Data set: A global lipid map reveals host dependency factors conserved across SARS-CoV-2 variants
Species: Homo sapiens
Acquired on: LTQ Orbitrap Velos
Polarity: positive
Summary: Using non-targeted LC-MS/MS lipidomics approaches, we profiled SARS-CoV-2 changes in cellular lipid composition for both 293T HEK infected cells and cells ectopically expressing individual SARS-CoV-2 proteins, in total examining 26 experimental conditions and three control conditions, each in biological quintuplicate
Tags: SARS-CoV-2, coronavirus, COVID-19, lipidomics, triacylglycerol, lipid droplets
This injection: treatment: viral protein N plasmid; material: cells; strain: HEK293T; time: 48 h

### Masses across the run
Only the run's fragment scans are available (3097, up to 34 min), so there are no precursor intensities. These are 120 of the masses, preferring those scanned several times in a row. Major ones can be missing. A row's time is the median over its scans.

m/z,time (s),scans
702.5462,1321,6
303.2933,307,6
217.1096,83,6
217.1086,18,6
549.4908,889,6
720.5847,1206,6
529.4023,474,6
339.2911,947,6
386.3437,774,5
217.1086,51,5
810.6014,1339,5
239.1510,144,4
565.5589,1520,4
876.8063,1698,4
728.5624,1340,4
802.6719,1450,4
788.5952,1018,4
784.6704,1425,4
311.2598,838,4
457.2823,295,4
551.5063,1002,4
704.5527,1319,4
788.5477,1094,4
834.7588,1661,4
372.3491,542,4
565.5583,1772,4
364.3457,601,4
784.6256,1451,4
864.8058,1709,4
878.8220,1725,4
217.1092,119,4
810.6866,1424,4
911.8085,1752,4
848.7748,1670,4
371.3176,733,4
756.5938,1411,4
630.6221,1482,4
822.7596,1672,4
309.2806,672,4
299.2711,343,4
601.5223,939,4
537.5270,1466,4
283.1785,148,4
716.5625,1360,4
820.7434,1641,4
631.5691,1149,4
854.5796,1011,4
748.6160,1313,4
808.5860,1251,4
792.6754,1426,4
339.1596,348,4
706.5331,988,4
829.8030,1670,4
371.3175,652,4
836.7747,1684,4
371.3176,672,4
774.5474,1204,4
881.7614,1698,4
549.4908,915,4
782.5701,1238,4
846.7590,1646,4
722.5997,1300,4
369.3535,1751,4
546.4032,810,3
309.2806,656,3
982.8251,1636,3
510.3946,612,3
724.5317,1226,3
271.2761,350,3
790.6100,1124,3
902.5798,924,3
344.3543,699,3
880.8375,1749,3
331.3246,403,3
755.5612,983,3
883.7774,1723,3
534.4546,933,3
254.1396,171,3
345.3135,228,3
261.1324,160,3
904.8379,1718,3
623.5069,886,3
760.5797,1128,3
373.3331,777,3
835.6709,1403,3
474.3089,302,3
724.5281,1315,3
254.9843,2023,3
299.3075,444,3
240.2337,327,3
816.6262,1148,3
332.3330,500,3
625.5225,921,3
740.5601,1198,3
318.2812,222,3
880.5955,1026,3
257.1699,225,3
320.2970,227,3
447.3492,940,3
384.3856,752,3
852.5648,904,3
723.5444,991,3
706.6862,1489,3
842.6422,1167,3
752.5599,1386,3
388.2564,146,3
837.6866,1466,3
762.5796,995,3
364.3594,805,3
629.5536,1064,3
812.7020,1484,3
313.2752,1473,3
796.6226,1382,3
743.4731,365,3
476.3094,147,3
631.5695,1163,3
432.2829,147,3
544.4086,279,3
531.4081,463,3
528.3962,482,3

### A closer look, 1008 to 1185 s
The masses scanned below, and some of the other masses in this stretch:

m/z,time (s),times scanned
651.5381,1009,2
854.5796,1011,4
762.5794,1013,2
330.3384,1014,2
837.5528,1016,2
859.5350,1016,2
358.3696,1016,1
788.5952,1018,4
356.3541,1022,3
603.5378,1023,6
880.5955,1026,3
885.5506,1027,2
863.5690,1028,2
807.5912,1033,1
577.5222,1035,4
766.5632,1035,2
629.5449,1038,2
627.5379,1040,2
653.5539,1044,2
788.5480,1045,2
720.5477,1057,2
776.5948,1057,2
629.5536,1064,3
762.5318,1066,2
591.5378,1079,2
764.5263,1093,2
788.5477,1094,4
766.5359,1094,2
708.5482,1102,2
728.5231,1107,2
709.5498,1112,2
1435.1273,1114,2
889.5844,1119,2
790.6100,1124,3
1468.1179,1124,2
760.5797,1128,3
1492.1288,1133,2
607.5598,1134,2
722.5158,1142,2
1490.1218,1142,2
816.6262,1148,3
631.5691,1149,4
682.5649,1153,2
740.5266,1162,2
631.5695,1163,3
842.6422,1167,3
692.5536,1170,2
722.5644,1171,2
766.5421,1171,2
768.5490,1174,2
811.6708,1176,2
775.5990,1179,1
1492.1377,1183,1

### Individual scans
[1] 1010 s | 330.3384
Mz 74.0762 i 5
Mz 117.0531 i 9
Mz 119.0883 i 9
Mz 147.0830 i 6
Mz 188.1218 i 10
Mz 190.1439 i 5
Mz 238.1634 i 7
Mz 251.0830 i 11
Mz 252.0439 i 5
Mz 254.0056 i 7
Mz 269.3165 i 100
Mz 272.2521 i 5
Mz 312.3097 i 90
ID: Tentative composition C20H44NO2+. Much of the strong signal is not assigned to this ion.

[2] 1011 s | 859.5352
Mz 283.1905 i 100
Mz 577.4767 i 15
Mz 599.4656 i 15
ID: Likely formula C43H81O13P ([M+Na]+, ion C43H81NaO13P+). A better scan would help confirm this.
Annotated peaks:
- 283.1905 C14H28NaO4+

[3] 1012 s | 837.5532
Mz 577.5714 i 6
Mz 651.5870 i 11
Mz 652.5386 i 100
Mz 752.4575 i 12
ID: Appears at about the same time as scan 2, and together they fit one molecule, C43H81O13P, as [M+Na]+ there and [M+H]+ here. Going by this scan only: Tentative composition C46H79NO10P+. The selected precursor is its M+1 isotope peak.

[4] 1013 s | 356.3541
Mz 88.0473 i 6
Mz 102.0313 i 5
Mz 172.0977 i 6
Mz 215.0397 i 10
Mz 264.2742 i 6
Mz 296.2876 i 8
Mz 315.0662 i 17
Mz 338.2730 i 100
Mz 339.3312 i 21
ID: The ion is C22H46NO2+. Much of the strong signal is not assigned to this ion.

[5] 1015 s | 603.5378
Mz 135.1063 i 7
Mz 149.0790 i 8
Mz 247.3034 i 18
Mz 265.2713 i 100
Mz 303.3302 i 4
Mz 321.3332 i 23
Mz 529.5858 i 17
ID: Tentative composition C39H71O4+. Much of the strong signal is not assigned to this ion.

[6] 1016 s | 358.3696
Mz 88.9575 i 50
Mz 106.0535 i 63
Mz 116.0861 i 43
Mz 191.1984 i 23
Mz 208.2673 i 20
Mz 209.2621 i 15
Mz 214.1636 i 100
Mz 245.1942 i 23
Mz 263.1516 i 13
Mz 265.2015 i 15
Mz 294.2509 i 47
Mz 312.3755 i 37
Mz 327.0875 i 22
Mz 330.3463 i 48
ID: Tentative composition C22H48NO2+.

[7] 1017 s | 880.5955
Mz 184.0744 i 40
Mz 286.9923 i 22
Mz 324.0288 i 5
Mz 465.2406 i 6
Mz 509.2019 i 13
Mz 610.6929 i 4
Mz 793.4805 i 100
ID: Tentative composition C45H87NO13P+. A better scan would help confirm this.

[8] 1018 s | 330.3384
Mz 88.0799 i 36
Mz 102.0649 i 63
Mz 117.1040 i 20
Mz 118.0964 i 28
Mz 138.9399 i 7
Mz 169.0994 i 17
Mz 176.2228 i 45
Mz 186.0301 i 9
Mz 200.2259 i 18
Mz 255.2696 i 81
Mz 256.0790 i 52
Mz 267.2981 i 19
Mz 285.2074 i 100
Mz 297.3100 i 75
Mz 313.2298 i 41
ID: The ion is C20H44NO2+. Much of the strong signal is not assigned to this ion.

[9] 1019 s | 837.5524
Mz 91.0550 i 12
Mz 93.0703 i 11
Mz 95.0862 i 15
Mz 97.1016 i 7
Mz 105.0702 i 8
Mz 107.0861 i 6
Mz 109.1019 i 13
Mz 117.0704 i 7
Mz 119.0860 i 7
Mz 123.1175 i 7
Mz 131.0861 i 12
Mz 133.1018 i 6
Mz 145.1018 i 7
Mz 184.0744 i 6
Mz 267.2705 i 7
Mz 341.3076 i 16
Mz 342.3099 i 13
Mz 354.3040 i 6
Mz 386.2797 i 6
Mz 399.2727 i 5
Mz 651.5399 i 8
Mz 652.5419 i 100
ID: Elutes with scan 2, and together they fit one molecule, C43H81O13P, as [M+Na]+ there and [M+H]+ here. From this scan alone: The ion is C46H79NO10P+. The selected precursor is its M+1 isotope peak.

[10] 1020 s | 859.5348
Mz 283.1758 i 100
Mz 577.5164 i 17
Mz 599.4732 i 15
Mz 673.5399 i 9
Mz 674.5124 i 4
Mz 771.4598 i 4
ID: Tentative composition C43H81NaO13P+.
Annotated peaks:
- 283.1758 C12H27O7+
- 673.5399 C40H74NaO6+ loss of C3H7O7P

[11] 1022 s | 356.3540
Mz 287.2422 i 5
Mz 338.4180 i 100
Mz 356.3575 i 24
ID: Tentative composition C22H46NO2+. Much of the strong signal is not assigned to this ion.

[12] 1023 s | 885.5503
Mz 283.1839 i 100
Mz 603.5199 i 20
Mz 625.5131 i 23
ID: Likely formula C45H83O13P ([M+Na]+, ion C45H83NaO13P+).

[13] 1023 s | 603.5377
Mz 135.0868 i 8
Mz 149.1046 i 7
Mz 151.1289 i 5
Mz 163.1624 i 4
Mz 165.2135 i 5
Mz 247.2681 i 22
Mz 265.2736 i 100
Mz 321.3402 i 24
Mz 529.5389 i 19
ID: Tentative composition C39H71O4+. A better scan would help confirm this. Much of the strong signal is not assigned to this ion.

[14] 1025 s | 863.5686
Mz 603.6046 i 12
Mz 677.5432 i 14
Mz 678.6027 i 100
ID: Comes out with scan 12, and together they fit one molecule, C45H83O13P, as [M+Na]+ there and [M+H]+ here. So this ion is probably C45H84O13P+.

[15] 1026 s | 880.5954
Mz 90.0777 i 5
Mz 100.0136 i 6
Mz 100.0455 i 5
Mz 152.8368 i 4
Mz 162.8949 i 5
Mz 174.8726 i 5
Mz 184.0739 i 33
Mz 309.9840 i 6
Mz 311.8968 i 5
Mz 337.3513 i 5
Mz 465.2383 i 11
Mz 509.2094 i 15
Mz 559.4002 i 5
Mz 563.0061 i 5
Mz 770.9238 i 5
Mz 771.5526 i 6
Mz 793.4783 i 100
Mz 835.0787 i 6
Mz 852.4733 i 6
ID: Appears at about the same time as scan 12, and the two masses fit one molecule, C45H83O13P, as [M+Na]+ there and [M+NH4]+ here. So this ion is probably C45H87NO13P+.

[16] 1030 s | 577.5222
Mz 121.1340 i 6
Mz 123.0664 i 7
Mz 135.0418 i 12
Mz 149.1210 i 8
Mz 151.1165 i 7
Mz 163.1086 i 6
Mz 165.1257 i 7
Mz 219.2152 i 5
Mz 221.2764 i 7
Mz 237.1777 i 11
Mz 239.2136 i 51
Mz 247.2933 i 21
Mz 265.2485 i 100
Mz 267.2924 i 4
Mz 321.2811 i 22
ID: Tentative composition C37H69O4+. Much of the strong signal is not assigned to this ion.

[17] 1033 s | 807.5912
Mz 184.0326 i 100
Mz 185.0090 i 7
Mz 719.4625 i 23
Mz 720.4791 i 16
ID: Tentatively the lipid PC 34:2;O2 (C42H80NO10P, [M+NH4]+). A better scan would help confirm this.
Annotated peaks:
- 185.0090 C7H5O6+

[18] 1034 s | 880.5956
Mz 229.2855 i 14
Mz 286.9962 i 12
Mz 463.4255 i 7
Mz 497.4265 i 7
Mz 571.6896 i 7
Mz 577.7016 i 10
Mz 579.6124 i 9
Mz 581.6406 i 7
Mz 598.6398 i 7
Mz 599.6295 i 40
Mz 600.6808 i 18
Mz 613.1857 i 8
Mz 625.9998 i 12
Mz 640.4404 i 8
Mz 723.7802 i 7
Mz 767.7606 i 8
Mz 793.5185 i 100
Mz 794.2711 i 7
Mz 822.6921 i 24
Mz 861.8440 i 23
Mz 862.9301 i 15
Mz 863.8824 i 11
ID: Elutes with scan 12, and together they fit one molecule, C45H83O13P, as [M+Na]+ there and [M+NH4]+ here. So this ion is probably C45H87NO13P+.

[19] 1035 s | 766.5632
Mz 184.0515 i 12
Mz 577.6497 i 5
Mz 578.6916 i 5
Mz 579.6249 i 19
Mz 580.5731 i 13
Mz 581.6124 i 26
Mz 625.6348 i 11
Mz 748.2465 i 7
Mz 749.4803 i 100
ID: Tentative composition C40H81NO10P+. Much of the strong signal is not assigned to this ion.

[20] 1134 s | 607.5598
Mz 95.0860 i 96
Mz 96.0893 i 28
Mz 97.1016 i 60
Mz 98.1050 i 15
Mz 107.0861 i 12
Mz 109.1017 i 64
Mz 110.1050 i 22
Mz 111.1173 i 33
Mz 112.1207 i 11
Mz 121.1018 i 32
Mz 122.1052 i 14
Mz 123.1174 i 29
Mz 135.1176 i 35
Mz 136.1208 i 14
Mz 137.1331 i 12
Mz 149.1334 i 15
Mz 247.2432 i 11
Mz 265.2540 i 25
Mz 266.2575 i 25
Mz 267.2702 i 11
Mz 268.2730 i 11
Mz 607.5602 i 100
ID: Tentative composition C39H73O4+. The selected precursor is its M+2 isotope peak.

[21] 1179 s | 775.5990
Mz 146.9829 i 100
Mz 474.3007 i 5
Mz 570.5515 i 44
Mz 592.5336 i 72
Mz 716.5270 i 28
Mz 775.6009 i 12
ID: Tentative composition C42H84N2O8P+. A better scan would help confirm this.
Annotated peaks:
- 474.3007 C24H45NO6P+
- 592.5336 C37H70NO4+ loss of C5H14NO4P
- 716.5270 C39H75NO8P+ loss of C3H9N
- 775.6009 C42H84N2O8P+ precursor

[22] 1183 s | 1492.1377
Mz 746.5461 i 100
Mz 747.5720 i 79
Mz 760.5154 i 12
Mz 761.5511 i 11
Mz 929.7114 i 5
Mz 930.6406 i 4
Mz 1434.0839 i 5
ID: Tentative composition C82H161N2O16P2+. This ion alone may not settle the call. Much of the strong signal is not assigned to this ion.

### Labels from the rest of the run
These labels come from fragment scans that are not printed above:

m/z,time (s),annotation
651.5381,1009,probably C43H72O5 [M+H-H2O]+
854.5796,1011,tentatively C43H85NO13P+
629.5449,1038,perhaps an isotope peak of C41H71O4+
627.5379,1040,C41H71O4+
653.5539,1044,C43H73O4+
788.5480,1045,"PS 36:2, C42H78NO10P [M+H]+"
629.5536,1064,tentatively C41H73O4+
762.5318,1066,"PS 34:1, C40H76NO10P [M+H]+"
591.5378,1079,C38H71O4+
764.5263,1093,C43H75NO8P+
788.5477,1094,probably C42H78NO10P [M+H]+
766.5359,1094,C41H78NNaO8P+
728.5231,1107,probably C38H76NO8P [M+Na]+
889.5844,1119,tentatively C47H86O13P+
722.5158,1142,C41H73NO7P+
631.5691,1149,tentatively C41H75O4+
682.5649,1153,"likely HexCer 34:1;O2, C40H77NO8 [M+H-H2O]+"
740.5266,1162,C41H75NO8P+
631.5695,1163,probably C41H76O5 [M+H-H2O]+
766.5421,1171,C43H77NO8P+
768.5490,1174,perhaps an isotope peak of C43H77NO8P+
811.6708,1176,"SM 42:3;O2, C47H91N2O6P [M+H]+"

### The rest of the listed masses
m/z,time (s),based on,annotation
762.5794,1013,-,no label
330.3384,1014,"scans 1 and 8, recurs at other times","tentatively C20H44NO2+ (the spectrum may be mixed) (perhaps background, or a peak's tail)"
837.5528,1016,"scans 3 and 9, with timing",probably [M+H]+ of the molecule that gives 859.5350 (C43H81O13P)
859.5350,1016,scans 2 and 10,probably C43H81O13P [M+Na]+
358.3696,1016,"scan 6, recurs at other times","tentatively C22H48NO2+ (perhaps background, or a peak's tail)"
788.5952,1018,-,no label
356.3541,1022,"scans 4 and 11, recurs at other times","probably C22H46NO2+ (the spectrum may be mixed) (perhaps background, or a peak's tail)"
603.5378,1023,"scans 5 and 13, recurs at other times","tentatively C39H71O4+ (the spectrum may be mixed) (perhaps background, or a peak's tail)"
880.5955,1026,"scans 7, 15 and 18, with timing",probably [M+NH4]+ of the molecule that gives 885.5506 (C45H83O13P)
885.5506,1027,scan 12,probably C45H83O13P [M+Na]+
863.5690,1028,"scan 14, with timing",probably [M+H]+ of the molecule that gives 885.5506 (C45H83O13P)
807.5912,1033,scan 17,"tentatively PC 34:2;O2, C42H80NO10P [M+NH4]+"
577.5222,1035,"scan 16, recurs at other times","tentatively C37H69O4+ (the spectrum may be mixed) (perhaps background, or a peak's tail)"
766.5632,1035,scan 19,tentatively C40H81NO10P+ (the spectrum may be mixed)
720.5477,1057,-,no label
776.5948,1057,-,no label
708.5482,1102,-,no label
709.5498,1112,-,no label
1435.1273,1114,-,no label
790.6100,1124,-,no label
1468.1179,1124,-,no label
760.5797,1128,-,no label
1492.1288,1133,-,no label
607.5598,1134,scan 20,perhaps an isotope peak of C39H73O4+
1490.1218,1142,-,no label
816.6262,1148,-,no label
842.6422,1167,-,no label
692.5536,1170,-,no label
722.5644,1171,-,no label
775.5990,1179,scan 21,tentatively C42H84N2O8P+
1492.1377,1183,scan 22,tentatively C82H161N2O16P2+ (the spectrum may be mixed)

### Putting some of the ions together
- At 1016 s, 2 masses probably come from one molecule, C43H81O13P: 859.5350 [M+Na]+ and 837.5528 [M+H]+.
- At 1027 s, 3 masses probably come from one molecule, C45H83O13P: 885.5506 [M+Na]+, 863.5690 [M+H]+ and 880.5955 [M+NH4]+.